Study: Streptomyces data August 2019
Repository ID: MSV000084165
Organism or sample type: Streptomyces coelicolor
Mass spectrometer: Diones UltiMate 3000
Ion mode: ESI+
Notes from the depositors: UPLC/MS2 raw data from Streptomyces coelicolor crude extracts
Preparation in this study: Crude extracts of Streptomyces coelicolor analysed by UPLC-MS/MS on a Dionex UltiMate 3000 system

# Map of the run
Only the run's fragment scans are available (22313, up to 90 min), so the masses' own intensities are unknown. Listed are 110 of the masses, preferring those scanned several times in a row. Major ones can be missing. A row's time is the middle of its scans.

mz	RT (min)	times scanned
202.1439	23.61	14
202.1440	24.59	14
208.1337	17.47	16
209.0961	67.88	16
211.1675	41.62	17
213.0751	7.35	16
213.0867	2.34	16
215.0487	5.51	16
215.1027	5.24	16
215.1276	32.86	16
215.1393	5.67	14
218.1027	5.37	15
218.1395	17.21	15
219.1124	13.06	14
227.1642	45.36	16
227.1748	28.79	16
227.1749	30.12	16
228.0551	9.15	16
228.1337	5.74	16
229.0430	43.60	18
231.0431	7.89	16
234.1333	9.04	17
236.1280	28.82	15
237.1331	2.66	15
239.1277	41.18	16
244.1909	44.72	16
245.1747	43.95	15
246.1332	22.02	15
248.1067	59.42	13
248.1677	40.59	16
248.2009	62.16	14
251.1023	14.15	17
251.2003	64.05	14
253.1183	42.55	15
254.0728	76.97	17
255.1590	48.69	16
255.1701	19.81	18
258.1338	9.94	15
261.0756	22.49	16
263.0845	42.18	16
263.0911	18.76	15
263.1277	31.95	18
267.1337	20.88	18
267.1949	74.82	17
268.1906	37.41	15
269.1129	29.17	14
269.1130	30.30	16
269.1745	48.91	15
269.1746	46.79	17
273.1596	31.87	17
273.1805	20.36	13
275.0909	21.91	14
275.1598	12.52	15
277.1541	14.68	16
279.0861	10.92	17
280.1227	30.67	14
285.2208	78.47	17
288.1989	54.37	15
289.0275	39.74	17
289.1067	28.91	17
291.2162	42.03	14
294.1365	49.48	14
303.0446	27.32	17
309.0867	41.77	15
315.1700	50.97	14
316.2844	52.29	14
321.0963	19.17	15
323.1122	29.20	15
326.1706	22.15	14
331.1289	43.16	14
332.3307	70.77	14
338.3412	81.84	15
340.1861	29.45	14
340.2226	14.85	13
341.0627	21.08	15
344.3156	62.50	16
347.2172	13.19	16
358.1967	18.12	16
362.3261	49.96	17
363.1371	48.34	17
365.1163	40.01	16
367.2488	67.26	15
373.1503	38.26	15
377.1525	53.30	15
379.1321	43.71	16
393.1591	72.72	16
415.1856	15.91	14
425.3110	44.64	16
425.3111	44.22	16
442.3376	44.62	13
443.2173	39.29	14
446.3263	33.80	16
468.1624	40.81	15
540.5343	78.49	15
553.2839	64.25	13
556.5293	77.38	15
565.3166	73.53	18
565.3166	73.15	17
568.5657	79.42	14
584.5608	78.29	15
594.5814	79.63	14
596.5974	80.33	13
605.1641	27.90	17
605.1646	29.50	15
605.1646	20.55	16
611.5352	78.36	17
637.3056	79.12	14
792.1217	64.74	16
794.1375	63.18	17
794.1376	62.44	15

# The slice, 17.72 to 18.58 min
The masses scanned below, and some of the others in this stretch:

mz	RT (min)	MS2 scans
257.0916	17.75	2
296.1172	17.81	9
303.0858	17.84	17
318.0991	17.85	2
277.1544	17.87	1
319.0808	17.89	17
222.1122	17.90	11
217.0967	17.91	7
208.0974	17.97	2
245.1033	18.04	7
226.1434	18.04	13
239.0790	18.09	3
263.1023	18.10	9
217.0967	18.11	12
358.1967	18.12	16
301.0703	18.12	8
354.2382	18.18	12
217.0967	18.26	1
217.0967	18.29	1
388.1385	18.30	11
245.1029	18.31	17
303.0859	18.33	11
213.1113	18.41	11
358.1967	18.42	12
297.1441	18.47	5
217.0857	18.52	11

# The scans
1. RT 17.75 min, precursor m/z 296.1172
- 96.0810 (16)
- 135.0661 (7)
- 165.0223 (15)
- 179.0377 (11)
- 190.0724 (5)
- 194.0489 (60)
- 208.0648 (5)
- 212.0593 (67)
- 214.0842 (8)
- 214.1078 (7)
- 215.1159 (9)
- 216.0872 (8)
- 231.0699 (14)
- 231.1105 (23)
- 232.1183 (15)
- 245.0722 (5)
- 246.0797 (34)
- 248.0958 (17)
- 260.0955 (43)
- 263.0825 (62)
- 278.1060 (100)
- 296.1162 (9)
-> Mass differences fit H2O to 278.1060, 2 H2O to 260.0955. Tentative composition C12H18N5O2S+.

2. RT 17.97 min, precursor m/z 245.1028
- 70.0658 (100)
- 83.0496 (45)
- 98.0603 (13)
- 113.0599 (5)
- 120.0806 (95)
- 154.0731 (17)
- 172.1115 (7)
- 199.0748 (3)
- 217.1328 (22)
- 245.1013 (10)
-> Fragment formulas: 120.0806 C8H10N+, 98.0603 C5H8NO+, 83.0496 C5H7O+, 70.0658 C4H8N+. Best formula C12H12N4O2 as [M+H]+; not identified further.

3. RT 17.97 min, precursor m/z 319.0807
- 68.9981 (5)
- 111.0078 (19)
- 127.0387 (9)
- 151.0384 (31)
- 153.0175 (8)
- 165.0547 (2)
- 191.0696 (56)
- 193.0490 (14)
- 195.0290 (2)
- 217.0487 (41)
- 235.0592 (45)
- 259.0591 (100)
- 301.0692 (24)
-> Fragment formulas: 259.0591 C14H11O5+, 217.0487 C12H9O4+, 191.0696 C11H11O3+. Level 2: Octoketide 4b | C16H14O7 | [M+H]+ | c1(=O)cc(O)oc(CC2(O)CC(=O)c3c(C)cc(O)cc3O2)c1 No standard was run, so an isomer is possible. Compound class: Benzopyrans.

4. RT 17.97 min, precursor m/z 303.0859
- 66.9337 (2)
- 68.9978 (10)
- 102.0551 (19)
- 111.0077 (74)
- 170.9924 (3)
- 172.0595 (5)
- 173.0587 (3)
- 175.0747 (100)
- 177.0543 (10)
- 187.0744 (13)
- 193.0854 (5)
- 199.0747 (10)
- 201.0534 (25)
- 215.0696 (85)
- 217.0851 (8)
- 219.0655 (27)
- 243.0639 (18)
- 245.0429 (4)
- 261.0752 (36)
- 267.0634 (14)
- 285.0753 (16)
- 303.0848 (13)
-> Fragment formulas: 215.0696 C13H11O3+, 175.0747 C11H11O2+, 111.0077 C5H3O3+. Ion C16H15O6+, likely [M+H]+ of C16H14O6; structure open.
Ranked candidates for C16H14O6 [M+H]+:
- 26% CC1(O)CC(=O)c2c(Cc3cc(O)cc(=O)o3)cccc2O1
- 11% Mutactin, Cc1cc(O)c2c(c1-c1cc(=O)cc(O)o1)CC(O)CC2=O
- 11% CC1(O)CC(=O)c2c(O)cccc2C1c1cc(O)cc(=O)o1
- 52% none of these

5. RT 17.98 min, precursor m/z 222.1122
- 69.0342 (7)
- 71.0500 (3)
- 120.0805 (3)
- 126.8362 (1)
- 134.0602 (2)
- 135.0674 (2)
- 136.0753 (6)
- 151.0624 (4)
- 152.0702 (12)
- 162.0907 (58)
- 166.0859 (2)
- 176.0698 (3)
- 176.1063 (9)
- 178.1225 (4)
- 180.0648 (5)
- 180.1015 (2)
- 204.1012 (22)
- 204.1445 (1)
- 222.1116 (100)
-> Peaks explained: 204.1012 C12H14NO2+, 162.0907 C10H12NO+. Ion C12H16NO3+, likely [M+H]+ of C12H15NO3; structure open.

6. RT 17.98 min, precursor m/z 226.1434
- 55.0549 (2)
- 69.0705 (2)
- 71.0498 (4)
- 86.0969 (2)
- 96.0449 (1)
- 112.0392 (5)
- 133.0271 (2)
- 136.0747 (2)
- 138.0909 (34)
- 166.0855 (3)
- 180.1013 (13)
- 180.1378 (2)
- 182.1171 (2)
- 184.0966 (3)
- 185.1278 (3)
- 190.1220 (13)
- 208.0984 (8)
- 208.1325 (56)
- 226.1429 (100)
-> Assigned product ions: 208.1325 C12H18NO2+, 180.1013 C10H14NO2+, 138.0909 C8H12NO+. Ion C12H20NO3+, likely [M+H]+ of C12H19NO3; structure open.

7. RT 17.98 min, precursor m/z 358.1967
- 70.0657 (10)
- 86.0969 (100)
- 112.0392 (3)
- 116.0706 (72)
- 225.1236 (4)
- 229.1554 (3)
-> Fragment formulas: 116.0706 C5H10NO2+, 86.0969 C5H12N+. Ion C16H28N3O6+, likely [M+H]+ of C16H27N3O6; structure open. Class: Carboxylic acids and derivatives.
Ranked candidates for C16H27N3O6 [M+H]+:
- 12% CCC(C)C(NC(=O)C(CO)NC(C)=O)C(=O)N1CCCC1C(=O)O (in silico)
- 88% none of these

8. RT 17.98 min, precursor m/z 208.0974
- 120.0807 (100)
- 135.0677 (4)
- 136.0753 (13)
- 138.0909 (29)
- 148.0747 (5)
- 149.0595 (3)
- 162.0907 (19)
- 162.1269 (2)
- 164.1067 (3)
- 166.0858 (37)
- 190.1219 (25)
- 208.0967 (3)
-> Assigned product ions: 166.0858 C9H12NO2+, 162.0907 C10H12NO+, 138.0909 C8H12NO+, 120.0807 C8H10N+. The ion is C11H14NO3+. Class: Carboxylic acids and derivatives.

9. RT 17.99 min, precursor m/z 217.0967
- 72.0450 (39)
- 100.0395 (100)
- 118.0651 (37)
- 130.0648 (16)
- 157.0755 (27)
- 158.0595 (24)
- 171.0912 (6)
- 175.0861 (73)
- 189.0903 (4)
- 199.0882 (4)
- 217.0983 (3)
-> Assigned product ions: 175.0861 C10H11N2O+, 158.0595 C10H8NO+, 157.0755 C10H9N2+, 118.0651 C8H8N+, 100.0395 C4H6NO2+, 72.0450 C3H6NO+. The ion is C12H13N2O2+. Class: Indoles and derivatives.

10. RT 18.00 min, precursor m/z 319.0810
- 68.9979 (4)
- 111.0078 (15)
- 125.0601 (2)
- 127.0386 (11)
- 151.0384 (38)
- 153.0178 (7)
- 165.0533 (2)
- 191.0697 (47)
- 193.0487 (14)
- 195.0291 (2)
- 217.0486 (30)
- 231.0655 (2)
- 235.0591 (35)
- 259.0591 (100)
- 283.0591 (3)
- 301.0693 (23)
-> Assigned product ions: 259.0591 C14H11O5+, 217.0486 C12H9O4+, 191.0697 C11H11O3+, 151.0384 C8H7O3+. Level 2: Octoketide 4b | C16H14O7 | [M+H]+ | Cc1cc(O)cc2c1C(=O)CC(O)(Cc1cc(=O)cc(O)o1)O2. Belongs to Benzopyrans.

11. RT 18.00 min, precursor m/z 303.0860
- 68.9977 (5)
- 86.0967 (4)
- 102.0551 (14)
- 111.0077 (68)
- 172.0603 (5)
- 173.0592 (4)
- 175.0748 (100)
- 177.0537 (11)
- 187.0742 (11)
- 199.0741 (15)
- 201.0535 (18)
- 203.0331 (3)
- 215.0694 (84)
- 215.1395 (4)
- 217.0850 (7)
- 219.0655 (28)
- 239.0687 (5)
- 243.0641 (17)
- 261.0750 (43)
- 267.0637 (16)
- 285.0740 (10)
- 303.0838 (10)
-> Ion C16H15O6+, likely [M+H]+ of C16H14O6; structure open.
Ranked candidates for C16H14O6 [M+H]+:
- 26% CC1(O)CC(=O)c2c(Cc3cc(O)cc(=O)o3)cccc2O1
- 11% Mutactin, Cc1cc(O)c2c(c1-c1cc(=O)cc(O)o1)CC(O)CC2=O
- 11% CC1(O)CC(=O)c2c(O)cccc2C1c1cc(O)cc(=O)o1
- 52% none of these

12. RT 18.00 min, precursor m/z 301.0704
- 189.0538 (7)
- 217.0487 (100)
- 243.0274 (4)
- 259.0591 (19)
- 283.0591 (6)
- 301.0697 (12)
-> Fragments: 259.0591 C14H11O5+, 217.0487 C12H9O4+, 189.0538 C11H9O3+. The ion is C16H13O6+.

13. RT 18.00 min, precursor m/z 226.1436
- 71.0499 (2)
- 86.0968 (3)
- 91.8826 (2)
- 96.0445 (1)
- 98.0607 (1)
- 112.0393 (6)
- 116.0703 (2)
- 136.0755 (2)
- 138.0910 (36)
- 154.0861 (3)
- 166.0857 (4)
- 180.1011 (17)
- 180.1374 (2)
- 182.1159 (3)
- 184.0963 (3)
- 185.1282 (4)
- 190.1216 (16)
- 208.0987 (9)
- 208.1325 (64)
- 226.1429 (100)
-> Assigned ions: 208.1325 C12H18NO2+, 180.1011 C10H14NO2+, 138.0910 C8H12NO+. Ion C12H20NO3+, likely [M+H]+ of C12H19NO3; structure open.

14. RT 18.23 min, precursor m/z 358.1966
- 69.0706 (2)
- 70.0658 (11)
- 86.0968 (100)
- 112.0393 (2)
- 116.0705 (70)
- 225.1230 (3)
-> Assigned ions: 116.0705 C5H10NO2+, 86.0968 C5H12N+, 70.0658 C4H8N+. Ion C16H28N3O6+, likely [M+H]+ of C16H27N3O6; structure open. Class: Carboxylic acids and derivatives.
Ranked candidates for C16H27N3O6 [M+H]+:
- 12% CCC(C)C(NC(=O)C(CO)NC(C)=O)C(=O)N1CCCC1C(=O)O (in silico)
- 88% none of these

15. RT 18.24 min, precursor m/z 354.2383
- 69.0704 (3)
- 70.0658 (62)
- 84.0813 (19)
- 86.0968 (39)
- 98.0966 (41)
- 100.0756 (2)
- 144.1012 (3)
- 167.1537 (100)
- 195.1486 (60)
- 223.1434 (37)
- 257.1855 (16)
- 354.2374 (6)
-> Peaks explained: 223.1434 C12H19N2O2+, 195.1486 C11H19N2O+, 167.1537 C10H19N2+, 98.0966 C6H12N+, 86.0968 C5H12N+, 70.0658 C4H8N+. Ion C18H32N3O4+, likely [M+H]+ of C18H31N3O4; structure open. Class: Carboxylic acids and derivatives.

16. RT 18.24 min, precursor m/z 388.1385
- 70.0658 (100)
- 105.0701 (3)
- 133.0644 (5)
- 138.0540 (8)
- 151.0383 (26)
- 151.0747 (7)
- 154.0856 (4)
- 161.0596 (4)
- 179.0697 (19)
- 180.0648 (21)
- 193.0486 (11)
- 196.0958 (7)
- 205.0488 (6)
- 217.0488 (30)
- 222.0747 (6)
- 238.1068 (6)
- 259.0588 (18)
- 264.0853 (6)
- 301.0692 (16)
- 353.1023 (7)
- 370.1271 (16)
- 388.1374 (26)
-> Fragment formulas: 217.0488 C12H9O4+, 151.0383 C8H7O3+, 70.0658 C4H8N+. Ion C20H22NO7+, likely [M+H]+ of C20H21NO7; structure open.

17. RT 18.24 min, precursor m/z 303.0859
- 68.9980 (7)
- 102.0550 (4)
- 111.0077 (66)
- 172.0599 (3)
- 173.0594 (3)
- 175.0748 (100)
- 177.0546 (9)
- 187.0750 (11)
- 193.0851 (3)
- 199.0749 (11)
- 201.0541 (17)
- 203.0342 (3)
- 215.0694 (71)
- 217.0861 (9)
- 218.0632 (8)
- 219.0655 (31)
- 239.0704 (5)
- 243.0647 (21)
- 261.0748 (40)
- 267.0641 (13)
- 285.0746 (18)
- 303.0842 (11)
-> Assigned ions: 261.0748 C14H13O5+, 243.0647 C14H11O4+, 219.0655 C12H11O4+, 215.0694 C13H11O3+, 175.0748 C11H11O2+, 111.0077 C5H3O3+. Ion C16H15O6+, likely [M+H]+ of C16H14O6; structure open.
Ranked candidates for C16H14O6 [M+H]+:
- 16% CC1(O)CC(=O)c2c(Cc3cc(O)cc(=O)o3)cccc2O1
- 14% EM18, CC1(O)CC(=O)c2c(O)cccc2C1c1cc(=O)cc(O)o1
- 5% Mutactin, Cc1cc(O)c2c(c1-c1cc(=O)cc(O)o1)CC(O)CC2=O
- 3% Cc1cccc2c1C(=O)CC(O)(Cc1cc(=O)cc(O)o1)O2 (in silico)
- 62% none of these

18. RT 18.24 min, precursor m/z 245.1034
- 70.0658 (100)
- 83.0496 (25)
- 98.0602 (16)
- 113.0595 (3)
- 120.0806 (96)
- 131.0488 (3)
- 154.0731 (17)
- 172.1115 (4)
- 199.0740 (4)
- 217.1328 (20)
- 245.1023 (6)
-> Assigned product ions: 120.0806 C8H10N+, 83.0496 C5H7O+, 70.0658 C4H8N+. Best formula C12H12N4O2 as [M+H]+; not identified further.

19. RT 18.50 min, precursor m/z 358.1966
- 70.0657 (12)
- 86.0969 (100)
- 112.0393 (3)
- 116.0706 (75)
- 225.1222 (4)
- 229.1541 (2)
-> Fragment formulas: 116.0706 C5H10NO2+, 86.0969 C5H12N+, 70.0657 C4H8N+. Ion C16H28N3O6+, likely [M+H]+ of C16H27N3O6; structure open. Class: Carboxylic acids and derivatives.
Ranked candidates for C16H27N3O6 [M+H]+:
- 12% CCC(C)C(NC(=O)C(CO)NC(C)=O)C(=O)N1CCCC1C(=O)O (in silico)
- 88% none of these

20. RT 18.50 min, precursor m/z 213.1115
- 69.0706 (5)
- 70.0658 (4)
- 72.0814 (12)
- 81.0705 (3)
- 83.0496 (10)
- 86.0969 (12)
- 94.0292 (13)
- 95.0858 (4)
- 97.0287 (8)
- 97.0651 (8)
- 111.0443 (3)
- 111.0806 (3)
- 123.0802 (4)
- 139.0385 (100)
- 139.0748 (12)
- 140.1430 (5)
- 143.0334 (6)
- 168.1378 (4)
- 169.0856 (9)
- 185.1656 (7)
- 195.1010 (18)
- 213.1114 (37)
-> Peaks explained: 195.1010 C11H15O3+, 169.0856 C9H13O3+, 139.0748 C8H11O2+, 139.0385 C7H7O3+, 97.0651 C6H9O+, 83.0496 C5H7O+. Formula only (level 4): C11H16O4, [M+H]+.

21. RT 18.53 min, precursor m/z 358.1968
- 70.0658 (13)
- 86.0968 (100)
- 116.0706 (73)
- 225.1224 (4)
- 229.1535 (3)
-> Assigned ions: 116.0706 C5H10NO2+, 86.0968 C5H12N+, 70.0658 C4H8N+. Ion C16H28N3O6+, likely [M+H]+ of C16H27N3O6; structure open. Class: Carboxylic acids and derivatives.
Ranked candidates for C16H27N3O6 [M+H]+:
- 12% CCC(C)C(NC(=O)C(CO)NC(C)=O)C(=O)N1CCCC1C(=O)O (in silico)
- 88% none of these

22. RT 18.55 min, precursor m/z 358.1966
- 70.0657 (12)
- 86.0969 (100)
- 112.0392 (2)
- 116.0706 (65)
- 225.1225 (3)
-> Assigned ions: 116.0706 C5H10NO2+, 86.0969 C5H12N+, 70.0657 C4H8N+. Ion C16H28N3O6+, likely [M+H]+ of C16H27N3O6; structure open. Class: Carboxylic acids and derivatives.
Ranked candidates for C16H27N3O6 [M+H]+:
- 12% CCC(C)C(NC(=O)C(CO)NC(C)=O)C(=O)N1CCCC1C(=O)O (in silico)
- 88% none of these

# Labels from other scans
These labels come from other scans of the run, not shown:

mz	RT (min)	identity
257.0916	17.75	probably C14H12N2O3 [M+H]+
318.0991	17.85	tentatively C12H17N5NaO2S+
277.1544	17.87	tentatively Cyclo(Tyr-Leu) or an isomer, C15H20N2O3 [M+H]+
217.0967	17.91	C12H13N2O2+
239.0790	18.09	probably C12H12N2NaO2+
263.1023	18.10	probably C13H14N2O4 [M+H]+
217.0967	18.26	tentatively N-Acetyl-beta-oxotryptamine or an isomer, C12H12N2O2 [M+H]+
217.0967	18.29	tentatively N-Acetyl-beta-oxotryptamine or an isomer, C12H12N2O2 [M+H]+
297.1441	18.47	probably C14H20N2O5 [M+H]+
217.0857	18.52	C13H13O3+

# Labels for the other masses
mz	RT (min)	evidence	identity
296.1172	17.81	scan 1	tentatively C12H18N5O2S+
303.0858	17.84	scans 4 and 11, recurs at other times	probably C16H14O6 [M+H]+ (perhaps background, or a peak's tail)
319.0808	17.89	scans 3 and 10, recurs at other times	putatively Octoketide 4b, C16H14O7 [M+H]+ (perhaps background, or a peak's tail)
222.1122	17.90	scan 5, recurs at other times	probably C12H15NO3 [M+H]+ (perhaps background, or a peak's tail)
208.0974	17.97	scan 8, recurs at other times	C11H14NO3+ (perhaps background, or a peak's tail)
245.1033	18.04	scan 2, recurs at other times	probably C12H12N4O2 [M+H]+ (perhaps background, or a peak's tail)
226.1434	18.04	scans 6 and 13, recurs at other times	probably C12H19NO3 [M+H]+ (perhaps background, or a peak's tail)
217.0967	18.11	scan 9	C12H13N2O2+
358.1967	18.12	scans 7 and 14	probably C16H27N3O6 [M+H]+
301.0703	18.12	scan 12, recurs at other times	C16H13O6+ (perhaps background, or a peak's tail)
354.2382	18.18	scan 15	probably C18H31N3O4 [M+H]+
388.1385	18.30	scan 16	probably C20H21NO7 [M+H]+
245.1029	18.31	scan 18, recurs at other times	probably C12H12N4O2 [M+H]+ (perhaps background, or a peak's tail)
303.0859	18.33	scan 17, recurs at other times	probably C16H14O6 [M+H]+ (perhaps background, or a peak's tail)
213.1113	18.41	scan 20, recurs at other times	probably C11H16O4 [M+H]+ (perhaps background, or a peak's tail)
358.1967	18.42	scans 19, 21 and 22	probably C16H27N3O6 [M+H]+